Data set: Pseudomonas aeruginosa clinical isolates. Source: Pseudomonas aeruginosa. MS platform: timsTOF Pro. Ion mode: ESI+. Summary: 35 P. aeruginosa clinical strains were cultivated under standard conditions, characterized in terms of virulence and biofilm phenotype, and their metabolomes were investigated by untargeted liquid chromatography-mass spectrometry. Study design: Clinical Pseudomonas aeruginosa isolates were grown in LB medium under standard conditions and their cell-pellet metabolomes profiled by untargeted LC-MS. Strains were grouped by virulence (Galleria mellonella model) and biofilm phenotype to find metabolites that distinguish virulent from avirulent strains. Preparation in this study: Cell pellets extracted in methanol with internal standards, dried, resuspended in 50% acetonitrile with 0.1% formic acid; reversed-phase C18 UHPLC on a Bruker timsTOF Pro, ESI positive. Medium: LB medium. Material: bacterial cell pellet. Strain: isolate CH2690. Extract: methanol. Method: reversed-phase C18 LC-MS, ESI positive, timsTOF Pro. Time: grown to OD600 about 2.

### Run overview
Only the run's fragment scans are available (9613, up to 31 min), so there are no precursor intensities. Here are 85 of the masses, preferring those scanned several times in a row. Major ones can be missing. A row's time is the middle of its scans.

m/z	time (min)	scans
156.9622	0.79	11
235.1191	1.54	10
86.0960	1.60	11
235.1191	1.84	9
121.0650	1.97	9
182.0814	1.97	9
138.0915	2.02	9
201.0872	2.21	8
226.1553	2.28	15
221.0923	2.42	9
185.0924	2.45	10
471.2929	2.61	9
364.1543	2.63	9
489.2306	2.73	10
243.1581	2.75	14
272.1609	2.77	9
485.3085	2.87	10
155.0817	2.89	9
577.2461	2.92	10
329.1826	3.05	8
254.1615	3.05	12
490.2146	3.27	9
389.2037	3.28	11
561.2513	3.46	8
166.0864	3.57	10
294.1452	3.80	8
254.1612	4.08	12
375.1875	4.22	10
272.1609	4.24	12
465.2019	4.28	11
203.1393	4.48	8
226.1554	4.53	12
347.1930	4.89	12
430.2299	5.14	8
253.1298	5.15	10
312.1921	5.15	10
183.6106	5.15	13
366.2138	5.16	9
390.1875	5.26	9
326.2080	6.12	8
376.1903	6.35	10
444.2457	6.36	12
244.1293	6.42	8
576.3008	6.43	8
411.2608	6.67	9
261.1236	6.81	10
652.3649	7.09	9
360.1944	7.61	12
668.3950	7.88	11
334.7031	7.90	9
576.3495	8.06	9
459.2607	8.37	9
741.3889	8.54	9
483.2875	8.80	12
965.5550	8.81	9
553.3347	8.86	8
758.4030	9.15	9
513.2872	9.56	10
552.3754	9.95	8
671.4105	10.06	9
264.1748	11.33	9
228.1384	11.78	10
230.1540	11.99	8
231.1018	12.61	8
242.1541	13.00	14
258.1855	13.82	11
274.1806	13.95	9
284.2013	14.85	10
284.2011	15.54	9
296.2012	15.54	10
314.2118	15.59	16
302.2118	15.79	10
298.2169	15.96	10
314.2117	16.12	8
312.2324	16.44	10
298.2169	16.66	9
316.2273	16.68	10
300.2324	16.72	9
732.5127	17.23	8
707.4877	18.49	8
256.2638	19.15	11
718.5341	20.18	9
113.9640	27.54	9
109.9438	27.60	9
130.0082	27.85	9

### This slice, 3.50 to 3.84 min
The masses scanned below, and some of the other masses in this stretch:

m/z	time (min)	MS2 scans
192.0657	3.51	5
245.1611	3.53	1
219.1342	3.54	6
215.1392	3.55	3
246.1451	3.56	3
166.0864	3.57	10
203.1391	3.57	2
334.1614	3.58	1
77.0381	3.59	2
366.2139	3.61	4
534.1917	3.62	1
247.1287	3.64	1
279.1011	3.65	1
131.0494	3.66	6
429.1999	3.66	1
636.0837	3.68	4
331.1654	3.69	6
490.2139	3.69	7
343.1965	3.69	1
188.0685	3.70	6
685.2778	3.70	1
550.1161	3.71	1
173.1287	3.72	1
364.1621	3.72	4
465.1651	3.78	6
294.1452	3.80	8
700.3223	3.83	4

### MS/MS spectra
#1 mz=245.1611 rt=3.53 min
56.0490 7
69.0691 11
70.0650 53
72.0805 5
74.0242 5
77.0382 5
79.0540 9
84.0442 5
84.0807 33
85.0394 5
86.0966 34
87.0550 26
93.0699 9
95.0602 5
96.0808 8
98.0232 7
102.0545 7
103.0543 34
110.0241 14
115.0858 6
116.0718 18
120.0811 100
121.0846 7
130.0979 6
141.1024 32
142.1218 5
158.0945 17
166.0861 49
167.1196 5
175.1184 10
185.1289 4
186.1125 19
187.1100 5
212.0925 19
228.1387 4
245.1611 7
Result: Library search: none. Formula candidates: C10H21N4O3+, score 0.45. Fragments with one fitting formula: 141.1024 C7H13N2O+, 120.0811 C8H10N+, 102.0545 C4H8NO2+, 98.0232 C4H4NO2+, 96.0808 C6H10N+, 93.0699 C7H9+, 87.0550 C3H7N2O+, 86.0966 C5H12N+, 85.0394 C3H5N2O+, 84.0807 C5H10N+, 84.0442 C4H6NO+, 79.0540 C6H7+, 77.0382 C6H5+, 70.0650 C4H8N+, 56.0490 C3H6N+. Possible markers: 120.0811 (phenylalanine immonium), 86.0966 (leucine or isoleucine immonium), 84.0807 (lysine or pipecolate immonium).

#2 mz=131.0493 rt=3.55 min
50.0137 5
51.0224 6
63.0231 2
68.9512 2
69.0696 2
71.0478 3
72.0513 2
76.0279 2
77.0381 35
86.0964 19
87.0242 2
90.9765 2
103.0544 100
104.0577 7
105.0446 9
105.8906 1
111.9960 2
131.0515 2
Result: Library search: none. Formula: undetermined. Neutral losses: CO to 103.0544. Fragments with one fitting formula: 103.0544 C8H7+, 77.0381 C6H5+, 51.0224 C4H3+.

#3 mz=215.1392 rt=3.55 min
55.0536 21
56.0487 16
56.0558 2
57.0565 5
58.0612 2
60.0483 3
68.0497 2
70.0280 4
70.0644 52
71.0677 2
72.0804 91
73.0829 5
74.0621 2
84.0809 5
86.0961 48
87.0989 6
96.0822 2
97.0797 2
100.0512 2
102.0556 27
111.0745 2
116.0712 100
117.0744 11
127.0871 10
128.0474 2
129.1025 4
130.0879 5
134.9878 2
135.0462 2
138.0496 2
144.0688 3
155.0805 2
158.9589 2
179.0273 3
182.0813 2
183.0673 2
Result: Likely Valylproline, CC(C)C(N)C(=O)N1CCCC1C(=O)O or a close isomer (C10H18N2O3, [M+H]+). Class: Carboxylic acids and derivatives.
Annotated peaks: m/z 55.0536 C4H7+ loss of C6H12N2O3 | m/z 56.0487 C3H6N+ loss of C7H13NO3 | m/z 70.0280 C3H4NO+ loss of C7H15NO2 | m/z 70.0644 C4H8N+ loss of C6H11NO3 | m/z 72.0804 C4H10N+ loss of C6H9NO3 | m/z 84.0809 C5H10N+ loss of C5H9NO3 | m/z 86.0961 C5H12N+ loss of C5H7NO3 | m/z 102.0556 C4H8NO2+ loss of C6H11NO | m/z 116.0712 C5H10NO2+ loss of C5H9NO | m/z 127.0871 C6H11N2O+ loss of C4H8O2 | m/z 129.1025 C6H13N2O+ loss of C4H6O2

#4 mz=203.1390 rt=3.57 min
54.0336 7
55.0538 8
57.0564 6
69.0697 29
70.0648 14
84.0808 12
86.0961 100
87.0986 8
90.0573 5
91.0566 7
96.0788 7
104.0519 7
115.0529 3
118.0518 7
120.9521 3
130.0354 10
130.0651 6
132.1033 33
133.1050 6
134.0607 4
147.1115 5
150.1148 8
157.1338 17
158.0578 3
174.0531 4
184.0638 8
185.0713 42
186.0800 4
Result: Ion C9H19N2O3+, likely [M+H]+ of C9H18N2O3; structure open. Class: Carboxylic acids and derivatives.
Structure candidates for C9H18N2O3 [M+H]+, most likely first: Ala-Ile, CCC(C)C(NC(=O)C(C)N)C(=O)O 0.14 | Leu-ala, CC(C)CC(N)C(=O)NC(C)C(=O)O 0.05 | Ala-Leu, CC(C)CC(NC(=O)C(C)N)C(=O)O 0.04 | other 0.77
Annotated peaks: m/z 54.0336 C3H4N+ loss of C6H15NO3 | m/z 55.0538 C4H7+ loss of C5H12N2O3 | m/z 69.0697 C5H9+ loss of C4H10N2O3 | m/z 70.0648 C4H8N+ loss of C5H11NO3 | m/z 84.0808 C5H10N+ loss of C4H9NO3 | m/z 86.0961 C5H12N+ loss of C4H7NO3 | m/z 157.1338 C8H17N2O+ loss of CH2O2

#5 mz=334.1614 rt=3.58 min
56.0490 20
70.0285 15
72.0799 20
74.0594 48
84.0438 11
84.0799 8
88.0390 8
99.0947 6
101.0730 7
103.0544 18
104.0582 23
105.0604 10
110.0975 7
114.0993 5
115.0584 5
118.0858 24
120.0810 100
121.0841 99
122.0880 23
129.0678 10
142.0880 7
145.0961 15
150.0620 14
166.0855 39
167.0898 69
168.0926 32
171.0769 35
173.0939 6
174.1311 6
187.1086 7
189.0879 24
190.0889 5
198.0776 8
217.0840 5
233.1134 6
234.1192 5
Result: [M+H]+ of C13H23N3O7; a weak lead is Thr-Asp-Val, CC(C)C(NC(=O)C(CC(=O)O)NC(=O)C(N)C(C)O)C(=O)O or something close to it.
Structure candidates for C13H23N3O7 [M+H]+, most likely first: Thr-Asp-Val, CC(C)C(NC(=O)C(CC(=O)O)NC(=O)C(N)C(C)O)C(=O)O 0.38 | other 0.62
Annotated peaks: m/z 56.0490 C3H6N+ | m/z 70.0285 C3H4NO+ | m/z 72.0799 C4H10N+ | m/z 74.0594 C3H8NO+ | m/z 84.0438 C4H6NO+ | m/z 84.0799 C5H10N+ | m/z 88.0390 C3H6NO2+ | m/z 103.0544 C8H7+ | m/z 110.0975 C7H12N+ | m/z 118.0858 C5H12NO2+ | m/z 120.0810 C8H10N+ | m/z 166.0855 C9H12NO2+ loss of C4H12N2O5 | m/z 171.0769 C7H11N2O3+ loss of C6H13NO4 | m/z 187.1086 C8H15N2O3+ loss of C5H9NO4 | m/z 189.0879 C7H13N2O4+ loss of C6H11NO3 | m/z 233.1134 C9H17N2O5+ loss of C4H7NO2

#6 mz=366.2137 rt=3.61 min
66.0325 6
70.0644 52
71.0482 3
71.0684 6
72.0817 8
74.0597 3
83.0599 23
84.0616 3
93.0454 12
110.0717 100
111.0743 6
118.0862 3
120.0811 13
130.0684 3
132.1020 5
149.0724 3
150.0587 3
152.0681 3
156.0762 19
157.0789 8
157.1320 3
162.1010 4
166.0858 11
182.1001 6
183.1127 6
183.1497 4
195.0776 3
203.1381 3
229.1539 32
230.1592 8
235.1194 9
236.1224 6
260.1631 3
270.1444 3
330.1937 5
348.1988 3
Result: Ion C17H28N5O4+, likely [M+H]+ of C17H27N5O4; structure open.
Structure candidates for C17H27N5O4 [M+H]+, most likely first: CC(C)CC(NC(=O)C1CCCN1C(=O)C(N)Cc1cnc[nH]1)C(=O)O 0.28 | CCC(C)C(NC(=O)C1CCCN1C(=O)C(N)Cc1cnc[nH]1)C(=O)O 0.17 | other 0.55
Annotated peaks: m/z 70.0644 C4H8N+ | m/z 72.0817 C4H10N+ | m/z 83.0599 C4H7N2+ | m/z 93.0454 C5H5N2+ | m/z 110.0717 C5H8N3+ | m/z 120.0811 C8H10N+ | m/z 132.1020 C6H14NO2+ | m/z 156.0762 C6H10N3O2+ | m/z 166.0858 C9H12NO2+ | m/z 183.1127 C9H15N2O2+ loss of C8H13N3O2 | m/z 235.1194 C11H15N4O2+ loss of C6H13NO2 | m/z 330.1937 C17H24N5O2+ loss of 2 H2O

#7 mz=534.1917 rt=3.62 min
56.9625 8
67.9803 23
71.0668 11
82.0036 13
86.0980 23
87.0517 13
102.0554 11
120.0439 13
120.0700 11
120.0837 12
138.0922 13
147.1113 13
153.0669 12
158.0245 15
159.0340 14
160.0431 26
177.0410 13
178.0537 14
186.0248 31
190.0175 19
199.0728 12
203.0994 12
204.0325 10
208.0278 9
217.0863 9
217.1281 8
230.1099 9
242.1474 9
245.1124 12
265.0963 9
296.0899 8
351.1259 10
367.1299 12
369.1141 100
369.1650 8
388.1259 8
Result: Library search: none. Formula: undetermined. Fragments with one fitting formula: 102.0554 C4H8NO2+.

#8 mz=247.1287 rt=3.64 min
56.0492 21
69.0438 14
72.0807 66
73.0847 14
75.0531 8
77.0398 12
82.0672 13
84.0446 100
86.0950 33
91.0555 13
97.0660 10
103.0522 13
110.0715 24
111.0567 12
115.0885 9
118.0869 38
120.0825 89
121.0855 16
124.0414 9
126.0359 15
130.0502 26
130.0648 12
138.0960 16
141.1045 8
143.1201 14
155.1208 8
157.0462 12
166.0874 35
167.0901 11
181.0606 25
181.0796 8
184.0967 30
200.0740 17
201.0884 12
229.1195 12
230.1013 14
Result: Ion C10H19N2O5+, likely [M+H]+ of C10H18N2O5; structure open.

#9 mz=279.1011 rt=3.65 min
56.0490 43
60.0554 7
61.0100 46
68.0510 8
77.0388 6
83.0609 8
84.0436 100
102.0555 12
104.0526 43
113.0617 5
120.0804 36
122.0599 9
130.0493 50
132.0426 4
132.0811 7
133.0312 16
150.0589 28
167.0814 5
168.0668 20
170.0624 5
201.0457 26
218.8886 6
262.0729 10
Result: [M+H]+ of C10H18N2O5S; a weak lead is gamma-Glutamylmethionine, CSCCC(NC(=O)CCC(N)C(=O)O)C(=O)O or something close to it. Class: Carboxylic acids and derivatives.
Structure candidates for C10H18N2O5S [M+H]+, most likely first: gamma-Glutamylmethionine, CSCCC(NC(=O)CCC(N)C(=O)O)C(=O)O 0.34 | other 0.66
Annotated peaks: m/z 56.0490 C3H6N+ | m/z 61.0100 C2H5S+ | m/z 77.0388 C6H5+ | m/z 83.0609 C4H7N2+ loss of C6H12O5S | m/z 84.0436 C4H6NO+ loss of C6H13NO4S | m/z 102.0555 C4H8NO2+ loss of C6H11NO3S | m/z 104.0526 C4H10NS+ loss of C6H9NO5 | m/z 120.0804 C8H10N+ | m/z 122.0599 C7H8NO+ | m/z 130.0493 C5H8NO3+ loss of C5H11NO2S | m/z 132.0811 C9H10N+ | m/z 133.0312 C5H9O2S+ loss of C5H10N2O3 | m/z 150.0589 C5H12NO2S+ loss of C5H7NO3 | m/z 167.0814 C8H11N2O2+ | m/z 201.0457 C8H11NO3S+•

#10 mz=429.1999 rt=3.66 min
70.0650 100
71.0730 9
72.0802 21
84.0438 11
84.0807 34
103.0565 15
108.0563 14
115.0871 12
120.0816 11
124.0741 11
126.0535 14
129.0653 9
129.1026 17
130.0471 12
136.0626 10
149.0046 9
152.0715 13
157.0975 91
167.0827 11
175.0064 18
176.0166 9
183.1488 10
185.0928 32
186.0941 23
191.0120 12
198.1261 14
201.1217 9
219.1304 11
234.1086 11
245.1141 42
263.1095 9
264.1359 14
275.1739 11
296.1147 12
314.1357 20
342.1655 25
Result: Ion formula probably C18H29N4O8+. A better scan would help confirm this.
Annotated peaks: m/z 70.0650 C4H8N+ | m/z 72.0802 C4H10N+ | m/z 84.0438 C4H6NO+ | m/z 84.0807 C5H10N+ | m/z 108.0563 C5H6N3+ | m/z 115.0871 C5H11N2O+ | m/z 120.0816 C8H10N+ | m/z 124.0741 C5H8N4+• | m/z 126.0535 C4H6N4O+• | m/z 129.0653 C5H9N2O2+ | m/z 129.1026 C6H13N2O+ | m/z 152.0715 C8H10NO2+ | m/z 157.0975 C7H13N2O2+ | m/z 167.0827 C8H11N2O2+ | m/z 183.1488 C10H19N2O+ | m/z 185.0928 C8H13N2O3+ | m/z 234.1086 C8H16N3O5+ loss of C10H13NO3 | m/z 245.1141 C10H17N2O5+ loss of C8H12N2O3 | m/z 264.1359 C15H20O4+• | m/z 296.1147 C17H16N2O3+• | m/z 314.1357 C13H20N3O6+ loss of C5H9NO2 | m/z 342.1655 C15H24N3O6+ loss of C3H5NO2

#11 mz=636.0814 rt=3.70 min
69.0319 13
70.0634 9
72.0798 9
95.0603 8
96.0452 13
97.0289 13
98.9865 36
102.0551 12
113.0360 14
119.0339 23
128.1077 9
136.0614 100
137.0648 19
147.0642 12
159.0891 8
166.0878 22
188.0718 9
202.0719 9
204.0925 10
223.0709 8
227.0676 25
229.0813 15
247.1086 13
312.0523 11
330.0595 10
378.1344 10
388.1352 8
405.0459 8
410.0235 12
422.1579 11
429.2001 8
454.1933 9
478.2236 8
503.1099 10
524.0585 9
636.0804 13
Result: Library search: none. Formula: undetermined. Fragments with one fitting formula: 128.1077 C7H14NO+, 102.0551 C4H8NO2+, 97.0289 C5H5O2+, 95.0603 C5H7N2+.

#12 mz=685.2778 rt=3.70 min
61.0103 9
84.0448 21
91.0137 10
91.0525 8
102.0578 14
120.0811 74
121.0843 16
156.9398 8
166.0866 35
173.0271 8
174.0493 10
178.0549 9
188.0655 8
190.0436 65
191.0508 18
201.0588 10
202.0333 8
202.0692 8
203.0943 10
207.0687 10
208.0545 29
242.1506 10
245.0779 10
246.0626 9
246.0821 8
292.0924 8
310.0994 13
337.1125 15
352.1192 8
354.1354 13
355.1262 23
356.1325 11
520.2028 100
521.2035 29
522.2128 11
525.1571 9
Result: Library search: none. Formula: undetermined. Fragments with one fitting formula: 120.0811 C8H10N+, 84.0448 C4H6NO+. Possible markers: 120.0811 (phenylalanine immonium), 84.0448 (glutamate or glutamine fragment).

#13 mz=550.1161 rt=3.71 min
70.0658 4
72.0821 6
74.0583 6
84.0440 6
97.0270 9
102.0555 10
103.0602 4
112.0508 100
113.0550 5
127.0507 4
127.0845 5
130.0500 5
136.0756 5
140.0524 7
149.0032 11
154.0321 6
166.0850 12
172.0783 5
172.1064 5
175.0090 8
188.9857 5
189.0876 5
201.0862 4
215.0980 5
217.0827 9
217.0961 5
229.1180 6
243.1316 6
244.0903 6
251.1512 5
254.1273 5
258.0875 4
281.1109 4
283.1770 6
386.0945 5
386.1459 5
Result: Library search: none. Formula: undetermined. Fragments with one fitting formula: 136.0756 C8H10NO+, 112.0508 C4H6N3O+, 102.0555 C4H8NO2+, 84.0440 C4H6NO+.

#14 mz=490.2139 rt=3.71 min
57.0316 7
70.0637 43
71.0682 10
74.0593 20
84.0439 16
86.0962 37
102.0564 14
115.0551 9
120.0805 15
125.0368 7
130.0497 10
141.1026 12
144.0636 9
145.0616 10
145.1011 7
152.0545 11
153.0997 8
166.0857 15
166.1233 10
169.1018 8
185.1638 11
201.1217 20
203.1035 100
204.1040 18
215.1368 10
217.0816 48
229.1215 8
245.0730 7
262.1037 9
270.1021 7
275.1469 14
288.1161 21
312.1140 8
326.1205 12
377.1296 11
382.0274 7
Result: Ion C19H32N5O10+, likely [M+H]+ of C19H31N5O10; structure open. Class: Polypeptides. A better scan would help confirm this.
Annotated peaks: m/z 74.0593 C3H8NO+ | m/z 84.0439 C4H6NO+ | m/z 86.0962 C5H12N+ | m/z 115.0551 C9H7+ | m/z 120.0805 C8H10N+ | m/z 130.0497 C5H8NO3+ | m/z 141.1026 C7H13N2O+ | m/z 145.0616 C5H9N2O3+ | m/z 145.1011 C11H13+ | m/z 166.0857 C9H12NO2+ | m/z 166.1233 C10H16NO+ | m/z 169.1018 C13H13+ | m/z 203.1035 C8H15N2O4+ | m/z 217.0816 C8H13N2O5+ | m/z 245.0730 C4H13N4O8+ | m/z 262.1037 C9H16N3O6+ | m/z 288.1161 C6H18N5O8+ | m/z 312.1140 C8H18N5O8+ loss of C11H14O2 | m/z 326.1205 C10H20N3O9+ loss of C9H12N2O | m/z 377.1296 C13H21N4O9+ loss of C6H11NO

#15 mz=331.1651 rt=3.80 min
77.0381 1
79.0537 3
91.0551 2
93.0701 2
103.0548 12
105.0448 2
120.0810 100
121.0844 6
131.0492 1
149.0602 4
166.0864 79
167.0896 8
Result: Ion formula C18H23N2O4+; adduct and structure open. Class: Carboxylic acids and derivatives.
Annotated peaks: m/z 103.0548 C8H7+ | m/z 120.0810 C8H10N+ | m/z 149.0602 C9H9O2+ loss of C9H14N2O2 | m/z 166.0864 C9H12NO2+ loss of C9H11NO2

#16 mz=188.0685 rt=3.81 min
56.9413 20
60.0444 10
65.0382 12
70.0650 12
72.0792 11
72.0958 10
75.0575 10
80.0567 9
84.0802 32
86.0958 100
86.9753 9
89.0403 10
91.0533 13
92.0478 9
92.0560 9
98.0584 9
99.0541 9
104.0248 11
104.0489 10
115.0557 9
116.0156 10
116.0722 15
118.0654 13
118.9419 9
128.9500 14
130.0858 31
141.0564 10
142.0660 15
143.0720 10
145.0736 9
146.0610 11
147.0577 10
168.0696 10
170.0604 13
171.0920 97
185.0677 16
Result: Ion formula probably C9H11NNaO2+. A better scan would help confirm this.

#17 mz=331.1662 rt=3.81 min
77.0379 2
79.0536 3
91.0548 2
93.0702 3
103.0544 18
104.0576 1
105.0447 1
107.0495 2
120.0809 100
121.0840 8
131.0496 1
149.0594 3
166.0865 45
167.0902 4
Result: Ion formula C18H23N2O4+; adduct and structure open. Class: Carboxylic acids and derivatives.
Annotated peaks: m/z 103.0544 C8H7+ | m/z 120.0809 C8H10N+ | m/z 166.0865 C9H12NO2+ loss of C9H11NO2

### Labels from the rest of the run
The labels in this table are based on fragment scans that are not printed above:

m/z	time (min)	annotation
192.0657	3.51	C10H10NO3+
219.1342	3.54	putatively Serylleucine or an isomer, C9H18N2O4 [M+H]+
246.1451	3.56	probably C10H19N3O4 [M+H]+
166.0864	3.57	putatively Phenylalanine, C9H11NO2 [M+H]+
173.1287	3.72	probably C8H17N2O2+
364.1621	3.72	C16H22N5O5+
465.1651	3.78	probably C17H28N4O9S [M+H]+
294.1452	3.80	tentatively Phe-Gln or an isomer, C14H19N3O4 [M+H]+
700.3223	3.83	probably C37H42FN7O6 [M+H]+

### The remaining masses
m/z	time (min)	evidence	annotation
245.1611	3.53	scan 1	unlabelled
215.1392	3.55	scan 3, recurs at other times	likely Valylproline or an isomer, C10H18N2O3 [M+H]+ (perhaps background, or a peak's tail)
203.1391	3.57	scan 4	probably C9H18N2O3 [M+H]+
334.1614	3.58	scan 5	tentatively Thr-Asp-Val or an isomer, C13H23N3O7 [M+H]+
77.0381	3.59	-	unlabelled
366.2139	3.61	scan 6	probably C17H27N5O4 [M+H]+
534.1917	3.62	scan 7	unlabelled
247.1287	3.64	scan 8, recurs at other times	probably C10H18N2O5 [M+H]+ (perhaps background, or a peak's tail)
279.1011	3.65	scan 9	tentatively gamma-Glutamylmethionine or an isomer, C10H18N2O5S [M+H]+
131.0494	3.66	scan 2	unlabelled
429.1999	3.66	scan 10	tentatively C18H29N4O8+
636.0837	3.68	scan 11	unlabelled
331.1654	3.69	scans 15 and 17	C18H23N2O4+
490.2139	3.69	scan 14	probably C19H31N5O10 [M+H]+
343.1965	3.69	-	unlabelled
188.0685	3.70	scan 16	tentatively C9H11NNaO2+
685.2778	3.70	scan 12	unlabelled
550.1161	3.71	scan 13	unlabelled